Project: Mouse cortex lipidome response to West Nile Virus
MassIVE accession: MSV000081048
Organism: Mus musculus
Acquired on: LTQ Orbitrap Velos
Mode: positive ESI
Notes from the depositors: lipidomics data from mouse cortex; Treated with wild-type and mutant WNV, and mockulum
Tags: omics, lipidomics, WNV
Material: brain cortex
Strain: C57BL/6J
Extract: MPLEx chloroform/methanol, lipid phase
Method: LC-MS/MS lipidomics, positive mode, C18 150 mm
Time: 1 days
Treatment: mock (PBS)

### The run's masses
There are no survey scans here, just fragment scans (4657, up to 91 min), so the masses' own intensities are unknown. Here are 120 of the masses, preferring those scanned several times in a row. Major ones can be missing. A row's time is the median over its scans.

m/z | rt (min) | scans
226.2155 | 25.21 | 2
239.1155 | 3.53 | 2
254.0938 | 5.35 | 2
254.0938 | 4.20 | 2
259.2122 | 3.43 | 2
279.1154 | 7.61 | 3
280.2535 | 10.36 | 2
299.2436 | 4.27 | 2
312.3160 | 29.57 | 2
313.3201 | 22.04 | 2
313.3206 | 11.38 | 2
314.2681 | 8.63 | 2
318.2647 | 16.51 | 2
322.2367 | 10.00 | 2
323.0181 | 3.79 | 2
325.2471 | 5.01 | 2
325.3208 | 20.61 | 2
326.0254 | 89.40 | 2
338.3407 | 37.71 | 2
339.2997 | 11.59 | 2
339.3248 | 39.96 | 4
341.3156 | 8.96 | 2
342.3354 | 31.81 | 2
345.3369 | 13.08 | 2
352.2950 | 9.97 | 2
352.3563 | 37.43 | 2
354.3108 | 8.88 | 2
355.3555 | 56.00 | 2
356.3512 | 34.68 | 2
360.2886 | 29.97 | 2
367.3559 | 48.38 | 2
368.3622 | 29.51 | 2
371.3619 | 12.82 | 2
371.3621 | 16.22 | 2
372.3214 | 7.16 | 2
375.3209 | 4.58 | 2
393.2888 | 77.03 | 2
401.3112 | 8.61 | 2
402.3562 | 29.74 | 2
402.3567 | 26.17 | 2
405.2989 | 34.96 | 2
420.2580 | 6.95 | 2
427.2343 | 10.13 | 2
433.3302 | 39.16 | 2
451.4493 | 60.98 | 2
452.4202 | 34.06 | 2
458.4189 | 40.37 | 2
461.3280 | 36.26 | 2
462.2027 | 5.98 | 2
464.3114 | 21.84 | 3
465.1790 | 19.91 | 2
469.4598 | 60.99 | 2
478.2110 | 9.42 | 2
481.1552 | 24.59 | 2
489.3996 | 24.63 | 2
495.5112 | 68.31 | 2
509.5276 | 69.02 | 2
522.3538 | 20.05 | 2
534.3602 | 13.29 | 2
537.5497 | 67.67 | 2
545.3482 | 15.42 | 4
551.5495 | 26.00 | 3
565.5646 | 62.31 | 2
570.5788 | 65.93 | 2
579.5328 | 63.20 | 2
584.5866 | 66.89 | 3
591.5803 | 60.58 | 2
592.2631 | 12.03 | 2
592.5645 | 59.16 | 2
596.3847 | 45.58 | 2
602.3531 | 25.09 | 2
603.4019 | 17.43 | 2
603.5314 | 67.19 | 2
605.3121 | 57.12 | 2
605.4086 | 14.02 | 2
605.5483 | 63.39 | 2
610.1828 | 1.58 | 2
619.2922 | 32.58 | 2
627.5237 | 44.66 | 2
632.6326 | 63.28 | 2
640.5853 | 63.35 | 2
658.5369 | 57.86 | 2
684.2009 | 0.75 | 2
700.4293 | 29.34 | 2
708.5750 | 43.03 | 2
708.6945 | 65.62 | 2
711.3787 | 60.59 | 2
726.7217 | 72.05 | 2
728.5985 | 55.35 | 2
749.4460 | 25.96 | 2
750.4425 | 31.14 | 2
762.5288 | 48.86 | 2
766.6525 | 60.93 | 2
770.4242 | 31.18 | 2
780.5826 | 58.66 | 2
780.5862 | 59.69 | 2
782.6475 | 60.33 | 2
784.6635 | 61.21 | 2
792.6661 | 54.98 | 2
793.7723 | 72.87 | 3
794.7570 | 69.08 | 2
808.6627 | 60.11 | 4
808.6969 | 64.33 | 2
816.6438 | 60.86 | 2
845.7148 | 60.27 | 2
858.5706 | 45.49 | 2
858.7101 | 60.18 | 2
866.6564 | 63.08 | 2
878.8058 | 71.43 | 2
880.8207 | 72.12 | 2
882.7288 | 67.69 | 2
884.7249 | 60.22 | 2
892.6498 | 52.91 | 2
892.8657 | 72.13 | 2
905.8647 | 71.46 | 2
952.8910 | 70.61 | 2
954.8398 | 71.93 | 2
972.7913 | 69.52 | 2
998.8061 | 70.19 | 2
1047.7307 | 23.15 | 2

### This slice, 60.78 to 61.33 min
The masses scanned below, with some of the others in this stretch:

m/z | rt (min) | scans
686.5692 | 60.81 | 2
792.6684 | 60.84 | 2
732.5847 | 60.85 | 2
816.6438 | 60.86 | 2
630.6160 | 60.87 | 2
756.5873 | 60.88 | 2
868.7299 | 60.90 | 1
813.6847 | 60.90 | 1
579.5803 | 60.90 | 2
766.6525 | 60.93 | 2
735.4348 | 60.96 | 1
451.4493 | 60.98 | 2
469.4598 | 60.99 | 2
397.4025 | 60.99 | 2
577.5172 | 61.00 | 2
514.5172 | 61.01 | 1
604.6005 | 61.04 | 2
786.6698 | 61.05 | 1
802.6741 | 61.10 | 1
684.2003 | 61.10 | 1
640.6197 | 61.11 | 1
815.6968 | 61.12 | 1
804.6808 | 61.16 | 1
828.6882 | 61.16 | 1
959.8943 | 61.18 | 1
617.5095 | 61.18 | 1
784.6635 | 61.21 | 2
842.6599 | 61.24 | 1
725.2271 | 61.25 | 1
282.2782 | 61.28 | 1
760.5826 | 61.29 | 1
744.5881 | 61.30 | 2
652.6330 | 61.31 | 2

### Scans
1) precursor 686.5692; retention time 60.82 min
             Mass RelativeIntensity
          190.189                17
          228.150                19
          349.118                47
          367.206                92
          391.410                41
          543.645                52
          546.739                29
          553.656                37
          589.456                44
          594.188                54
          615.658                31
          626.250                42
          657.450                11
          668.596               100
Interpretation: Composition C43H76NO5+; not identified further. This scan alone may not settle the call.

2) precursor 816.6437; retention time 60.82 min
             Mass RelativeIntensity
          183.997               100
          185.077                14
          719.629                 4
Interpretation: Best ion formula, uncertain: C46H91NO8P+. Some main peaks are unassigned, so the spectrum may be mixed.

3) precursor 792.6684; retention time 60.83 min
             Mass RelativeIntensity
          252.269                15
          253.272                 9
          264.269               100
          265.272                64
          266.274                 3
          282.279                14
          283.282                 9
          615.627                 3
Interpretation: Tentatively the lipid HexCer 42:2;O2 (C48H91NO8, [M+H-H2O]+).
Peak assignments:
282.279 C18H36NO+
264.269 C18H34N+
252.269 C17H34N+

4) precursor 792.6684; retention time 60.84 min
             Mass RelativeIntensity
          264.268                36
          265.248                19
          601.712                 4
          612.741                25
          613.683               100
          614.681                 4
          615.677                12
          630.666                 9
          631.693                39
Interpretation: Best ion formula, uncertain: C48H90NO7+. Some main peaks are unassigned, so the spectrum may be mixed.

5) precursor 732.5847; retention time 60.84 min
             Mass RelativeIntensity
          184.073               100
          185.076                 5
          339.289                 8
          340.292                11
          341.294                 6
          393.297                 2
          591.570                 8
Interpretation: Best ion formula, uncertain: C41H83NO7P+. Class: Glycerophospholipids.
Peak assignments:
591.570 C39H75O3+
339.289 C21H39O3+
184.073 C5H15NO4P+

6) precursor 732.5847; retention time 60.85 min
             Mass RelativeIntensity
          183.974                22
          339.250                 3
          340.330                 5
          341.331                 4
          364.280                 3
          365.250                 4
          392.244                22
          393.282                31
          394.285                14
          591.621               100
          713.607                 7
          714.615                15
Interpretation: Best ion formula, uncertain: C41H83NO7P+. This scan alone may not settle the call.

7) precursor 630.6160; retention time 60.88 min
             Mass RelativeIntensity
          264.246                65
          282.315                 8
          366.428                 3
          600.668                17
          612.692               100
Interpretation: Composition C42H80NO2+; not identified further. This scan alone may not settle the call. Some main peaks are unassigned, so the spectrum may be mixed.

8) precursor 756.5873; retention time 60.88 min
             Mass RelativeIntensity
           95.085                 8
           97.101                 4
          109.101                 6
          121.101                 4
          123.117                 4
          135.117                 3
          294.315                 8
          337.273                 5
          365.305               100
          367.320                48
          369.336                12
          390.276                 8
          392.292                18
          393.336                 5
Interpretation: Composition C43H83NO7P+; not identified further. Class: Glycerophospholipids.
Peak assignments:
393.336 C25H45O3+
392.292 C20H43NO4P+
390.276 C20H41NO4P+
369.336 C23H45O3+
367.320 C23H43O3+
365.305 C23H41O3+
337.273 C21H37O3+
294.315 C20H40N+
121.101 C9H13+
109.101 C8H13+
97.101 C7H13+
95.085 C7H11+

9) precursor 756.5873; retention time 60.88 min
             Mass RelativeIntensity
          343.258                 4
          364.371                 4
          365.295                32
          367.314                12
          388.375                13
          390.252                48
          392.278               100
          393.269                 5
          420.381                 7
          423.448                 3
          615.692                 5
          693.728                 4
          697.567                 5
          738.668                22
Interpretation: Probably PE O-38:3, C43H82NO7P, as [M+H]+.
Peak assignments:
392.278 C23H38NO4+

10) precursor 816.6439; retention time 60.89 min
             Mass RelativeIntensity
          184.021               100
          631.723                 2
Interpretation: Best ion formula, uncertain: C46H91NO8P+. This scan alone may not settle the call.

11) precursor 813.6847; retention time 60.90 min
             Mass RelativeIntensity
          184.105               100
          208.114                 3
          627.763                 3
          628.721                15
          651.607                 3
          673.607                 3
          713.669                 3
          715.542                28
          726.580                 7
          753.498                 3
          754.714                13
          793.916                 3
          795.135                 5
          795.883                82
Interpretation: Best ion formula, uncertain: C47H94N2O6P+. This scan alone may not settle the call. Some main peaks are unassigned, so the spectrum may be mixed.

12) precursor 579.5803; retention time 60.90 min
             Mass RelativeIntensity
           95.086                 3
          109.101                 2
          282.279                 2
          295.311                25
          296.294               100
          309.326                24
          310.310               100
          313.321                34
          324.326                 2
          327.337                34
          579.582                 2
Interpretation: Likely N-[2-(heptadecanoylamino)ethyl]octadecanamide, CCCCCCCCCCCCCCCCCC(=O)NCCNC(=O)CCCCCCCCCCCCCCCC or a close isomer (C37H74N2O2, [M+H]+). Class: Fatty Acyls.
Peak assignments:
579.582 C37H75N2O2+ (precursor)
327.337 C20H43N2O+
313.321 C19H41N2O+
310.310 C20H40NO+
309.326 C20H41N2+
296.294 C19H38NO+
295.311 C19H39N2+

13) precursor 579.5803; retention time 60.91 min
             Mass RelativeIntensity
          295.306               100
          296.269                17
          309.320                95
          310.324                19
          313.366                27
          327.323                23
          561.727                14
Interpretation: Composition C37H75N2O2+; not identified further. This scan alone may not settle the call. Some main peaks are unassigned, so the spectrum may be mixed.

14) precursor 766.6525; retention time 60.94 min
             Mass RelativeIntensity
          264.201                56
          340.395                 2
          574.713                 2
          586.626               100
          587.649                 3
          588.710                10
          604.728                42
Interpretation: Tentatively the lipid HexCer 40:1;O2 (C46H89NO8, [M+H-H2O]+).
Peak assignments:
586.626 C41H80N+

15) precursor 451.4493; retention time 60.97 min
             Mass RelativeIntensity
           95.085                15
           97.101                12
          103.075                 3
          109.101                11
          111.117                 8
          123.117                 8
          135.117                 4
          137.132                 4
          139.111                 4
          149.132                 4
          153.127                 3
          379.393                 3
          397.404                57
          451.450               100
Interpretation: Best ion formula, uncertain: C30H59O2+. Another ion of the same compound would help confirm this.
Peak assignments:
451.450 C30H59O2+ (precursor)
397.404 C26H53O2+ loss of C4H6
379.393 C26H51O+ loss of C4H8O
153.127 C10H17O+
149.132 C11H17+
139.111 C9H15O+
137.132 C10H17+
135.117 C10H15+
123.117 C9H15+
111.117 C8H15+
109.101 C8H13+
103.075 C5H11O2+
97.101 C7H13+
95.085 C7H11+

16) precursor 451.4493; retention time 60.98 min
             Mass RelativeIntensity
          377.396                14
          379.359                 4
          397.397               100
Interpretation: Best ion formula, uncertain: C30H59O2+. Another ion of the same compound would help confirm this. Some main peaks are unassigned, so the spectrum may be mixed.

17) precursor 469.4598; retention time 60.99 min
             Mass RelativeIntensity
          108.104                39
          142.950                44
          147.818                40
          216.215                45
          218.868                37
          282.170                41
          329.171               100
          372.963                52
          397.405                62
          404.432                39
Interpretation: Best ion formula, uncertain: C30H61O3+. This scan alone may not settle the call.

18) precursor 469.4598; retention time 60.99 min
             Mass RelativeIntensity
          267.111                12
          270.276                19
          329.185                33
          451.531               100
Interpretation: Best ion formula, uncertain: C30H61O3+. This scan alone may not settle the call.

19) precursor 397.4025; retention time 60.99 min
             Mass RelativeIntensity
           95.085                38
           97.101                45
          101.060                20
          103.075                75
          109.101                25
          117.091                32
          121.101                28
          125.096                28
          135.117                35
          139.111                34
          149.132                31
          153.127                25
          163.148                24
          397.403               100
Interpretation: Best ion formula, uncertain: C26H53O2+.
Peak assignments:
397.403 C26H53O2+ (precursor)
163.148 C12H19+
153.127 C10H17O+
149.132 C11H17+
139.111 C9H15O+
135.117 C10H15+
125.096 C8H13O+
121.101 C9H13+
117.091 C6H13O2+
109.101 C8H13+
103.075 C5H11O2+
101.060 C5H9O2+
97.101 C7H13+
95.085 C7H11+

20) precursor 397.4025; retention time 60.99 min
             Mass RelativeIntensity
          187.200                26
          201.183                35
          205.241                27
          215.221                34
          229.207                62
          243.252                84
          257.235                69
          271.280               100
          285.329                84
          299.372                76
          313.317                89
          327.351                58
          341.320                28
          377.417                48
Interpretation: Best ion formula, uncertain: C26H53O2+. This scan alone may not settle the call. Some main peaks are unassigned, so the spectrum may be mixed.

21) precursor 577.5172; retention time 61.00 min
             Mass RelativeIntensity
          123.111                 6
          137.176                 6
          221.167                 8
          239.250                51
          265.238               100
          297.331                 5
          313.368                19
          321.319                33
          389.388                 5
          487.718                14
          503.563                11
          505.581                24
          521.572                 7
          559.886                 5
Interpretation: Composition C37H69O4+; not identified further. This scan alone may not settle the call.

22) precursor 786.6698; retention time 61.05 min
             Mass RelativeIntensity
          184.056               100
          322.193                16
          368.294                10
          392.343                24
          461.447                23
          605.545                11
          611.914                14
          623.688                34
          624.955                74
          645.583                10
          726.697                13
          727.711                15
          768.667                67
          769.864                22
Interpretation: Best ion formula, uncertain: C46H90NO8+. What was isolated is the M+2 isotope of that ion.

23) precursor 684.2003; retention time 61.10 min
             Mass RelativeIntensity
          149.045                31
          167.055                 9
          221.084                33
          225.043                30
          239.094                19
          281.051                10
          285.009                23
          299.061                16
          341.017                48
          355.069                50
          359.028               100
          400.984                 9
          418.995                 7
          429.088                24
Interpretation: Likely siloxane background ion.

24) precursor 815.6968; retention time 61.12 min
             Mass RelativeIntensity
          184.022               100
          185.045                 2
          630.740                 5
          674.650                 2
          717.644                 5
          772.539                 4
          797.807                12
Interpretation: Best ion formula, uncertain: C47H96N2O6P+.

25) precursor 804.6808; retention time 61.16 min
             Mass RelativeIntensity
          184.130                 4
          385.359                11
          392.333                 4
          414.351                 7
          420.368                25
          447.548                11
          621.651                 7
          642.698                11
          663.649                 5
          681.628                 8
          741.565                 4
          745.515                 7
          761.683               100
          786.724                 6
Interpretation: Best ion formula, uncertain: C46H95NO7P+. This scan alone may not settle the call.

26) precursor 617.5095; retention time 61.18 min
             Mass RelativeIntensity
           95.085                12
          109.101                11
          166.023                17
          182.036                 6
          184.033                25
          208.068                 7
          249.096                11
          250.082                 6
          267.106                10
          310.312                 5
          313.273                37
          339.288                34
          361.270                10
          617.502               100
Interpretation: Fragments with one fitting formula: 109.101 C8H13+, 95.085 C7H11+.

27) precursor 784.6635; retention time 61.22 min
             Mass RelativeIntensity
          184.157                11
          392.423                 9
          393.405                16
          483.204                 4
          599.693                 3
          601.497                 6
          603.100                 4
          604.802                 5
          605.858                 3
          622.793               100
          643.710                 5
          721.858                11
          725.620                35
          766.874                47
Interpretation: Best ion formula, uncertain: C46H90NO8+. Some main peaks are unassigned, so the spectrum may be mixed.

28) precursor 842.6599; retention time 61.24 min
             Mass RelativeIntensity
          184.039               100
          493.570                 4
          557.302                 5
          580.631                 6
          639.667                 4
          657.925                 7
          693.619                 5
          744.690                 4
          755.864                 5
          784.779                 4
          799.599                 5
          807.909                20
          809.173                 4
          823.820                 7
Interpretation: C48H93NO8P+; most likely C48H92NO8P as [M+H]+. No structure assigned. This scan alone may not settle the call.
Peak assignments:
693.619 C47H81O3+
493.570 C35H73+
184.039 C11H6NO2+

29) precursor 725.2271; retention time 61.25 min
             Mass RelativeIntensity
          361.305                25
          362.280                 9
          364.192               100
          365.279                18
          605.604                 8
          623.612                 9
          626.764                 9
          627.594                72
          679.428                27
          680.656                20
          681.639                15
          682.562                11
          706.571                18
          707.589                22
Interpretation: Best ion formula, uncertain: C33H41O18+. This scan alone may not settle the call. Some main peaks are unassigned, so the spectrum may be mixed.

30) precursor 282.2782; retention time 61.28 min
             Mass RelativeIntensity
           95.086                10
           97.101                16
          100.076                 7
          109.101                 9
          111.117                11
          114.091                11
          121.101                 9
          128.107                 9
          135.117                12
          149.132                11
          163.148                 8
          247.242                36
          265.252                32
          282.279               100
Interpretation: Tentatively the lipid FA 18:1 amide (C18H35NO, [M+H]+).
Peak assignments:
282.279 C18H36NO+ (precursor)
265.252 C18H33O+ loss of NH3
247.242 C18H31+ loss of H2O + NH3
149.132 C11H17+
135.117 C10H15+
128.107 C7H14NO+
121.101 C9H13+
114.091 C6H12NO+
111.117 C8H15+
109.101 C8H13+
100.076 C5H10NO+
97.101 C7H13+
95.086 C7H11+

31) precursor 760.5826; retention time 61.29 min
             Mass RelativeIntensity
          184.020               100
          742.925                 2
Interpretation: Composition C42H83NO8P+; not identified further.

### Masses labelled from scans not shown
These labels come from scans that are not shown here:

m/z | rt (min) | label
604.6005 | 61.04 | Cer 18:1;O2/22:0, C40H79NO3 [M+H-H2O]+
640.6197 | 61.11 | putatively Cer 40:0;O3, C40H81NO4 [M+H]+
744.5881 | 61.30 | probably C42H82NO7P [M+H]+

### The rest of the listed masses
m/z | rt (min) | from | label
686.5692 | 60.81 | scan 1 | probably C43H76NO5+
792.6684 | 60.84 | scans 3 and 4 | tentatively HexCer 42:2;O2, C48H91NO8 [M+H-H2O]+
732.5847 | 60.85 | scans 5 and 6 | tentatively C41H83NO7P+
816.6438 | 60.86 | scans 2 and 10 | tentatively C46H91NO8P+ (the spectrum may be mixed)
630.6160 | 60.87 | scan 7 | probably C42H80NO2+ (the spectrum may be mixed)
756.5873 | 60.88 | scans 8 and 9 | likely PE O-38:3, C43H82NO7P [M+H]+
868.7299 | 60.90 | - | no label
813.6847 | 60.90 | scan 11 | tentatively C47H94N2O6P+ (the spectrum may be mixed)
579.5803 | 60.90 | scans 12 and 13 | likely N-[2-(heptadecanoylamino)ethyl]octadecanamide or an isomer, C37H74N2O2 [M+H]+, usually a lab contaminant
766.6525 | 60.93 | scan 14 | tentatively HexCer 40:1;O2, C46H89NO8 [M+H-H2O]+
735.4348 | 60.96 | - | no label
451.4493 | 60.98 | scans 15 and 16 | tentatively C30H59O2+
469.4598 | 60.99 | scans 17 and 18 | tentatively C30H61O3+
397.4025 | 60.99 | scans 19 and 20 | tentatively C26H53O2+
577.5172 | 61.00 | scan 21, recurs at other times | probably C37H69O4+ (perhaps background, or a peak's tail)
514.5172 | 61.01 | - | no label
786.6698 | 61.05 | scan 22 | perhaps an isotope peak of C46H90NO8+
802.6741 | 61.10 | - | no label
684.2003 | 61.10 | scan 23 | probably a siloxane background ion
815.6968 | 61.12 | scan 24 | tentatively C47H96N2O6P+
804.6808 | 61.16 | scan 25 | tentatively C46H95NO7P+
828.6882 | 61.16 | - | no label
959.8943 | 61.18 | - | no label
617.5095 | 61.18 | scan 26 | no label
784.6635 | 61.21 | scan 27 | tentatively C46H90NO8+ (the spectrum may be mixed)
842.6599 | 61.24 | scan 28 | probably C48H92NO8P [M+H]+
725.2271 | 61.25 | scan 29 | tentatively C33H41O18+ (the spectrum may be mixed)
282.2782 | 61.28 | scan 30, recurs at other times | tentatively FA 18:1 amide, C18H35NO [M+H]+, usually a lab contaminant (perhaps background, or a peak's tail)
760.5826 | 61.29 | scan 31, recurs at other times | probably C42H83NO8P+ (perhaps background, or a peak's tail)
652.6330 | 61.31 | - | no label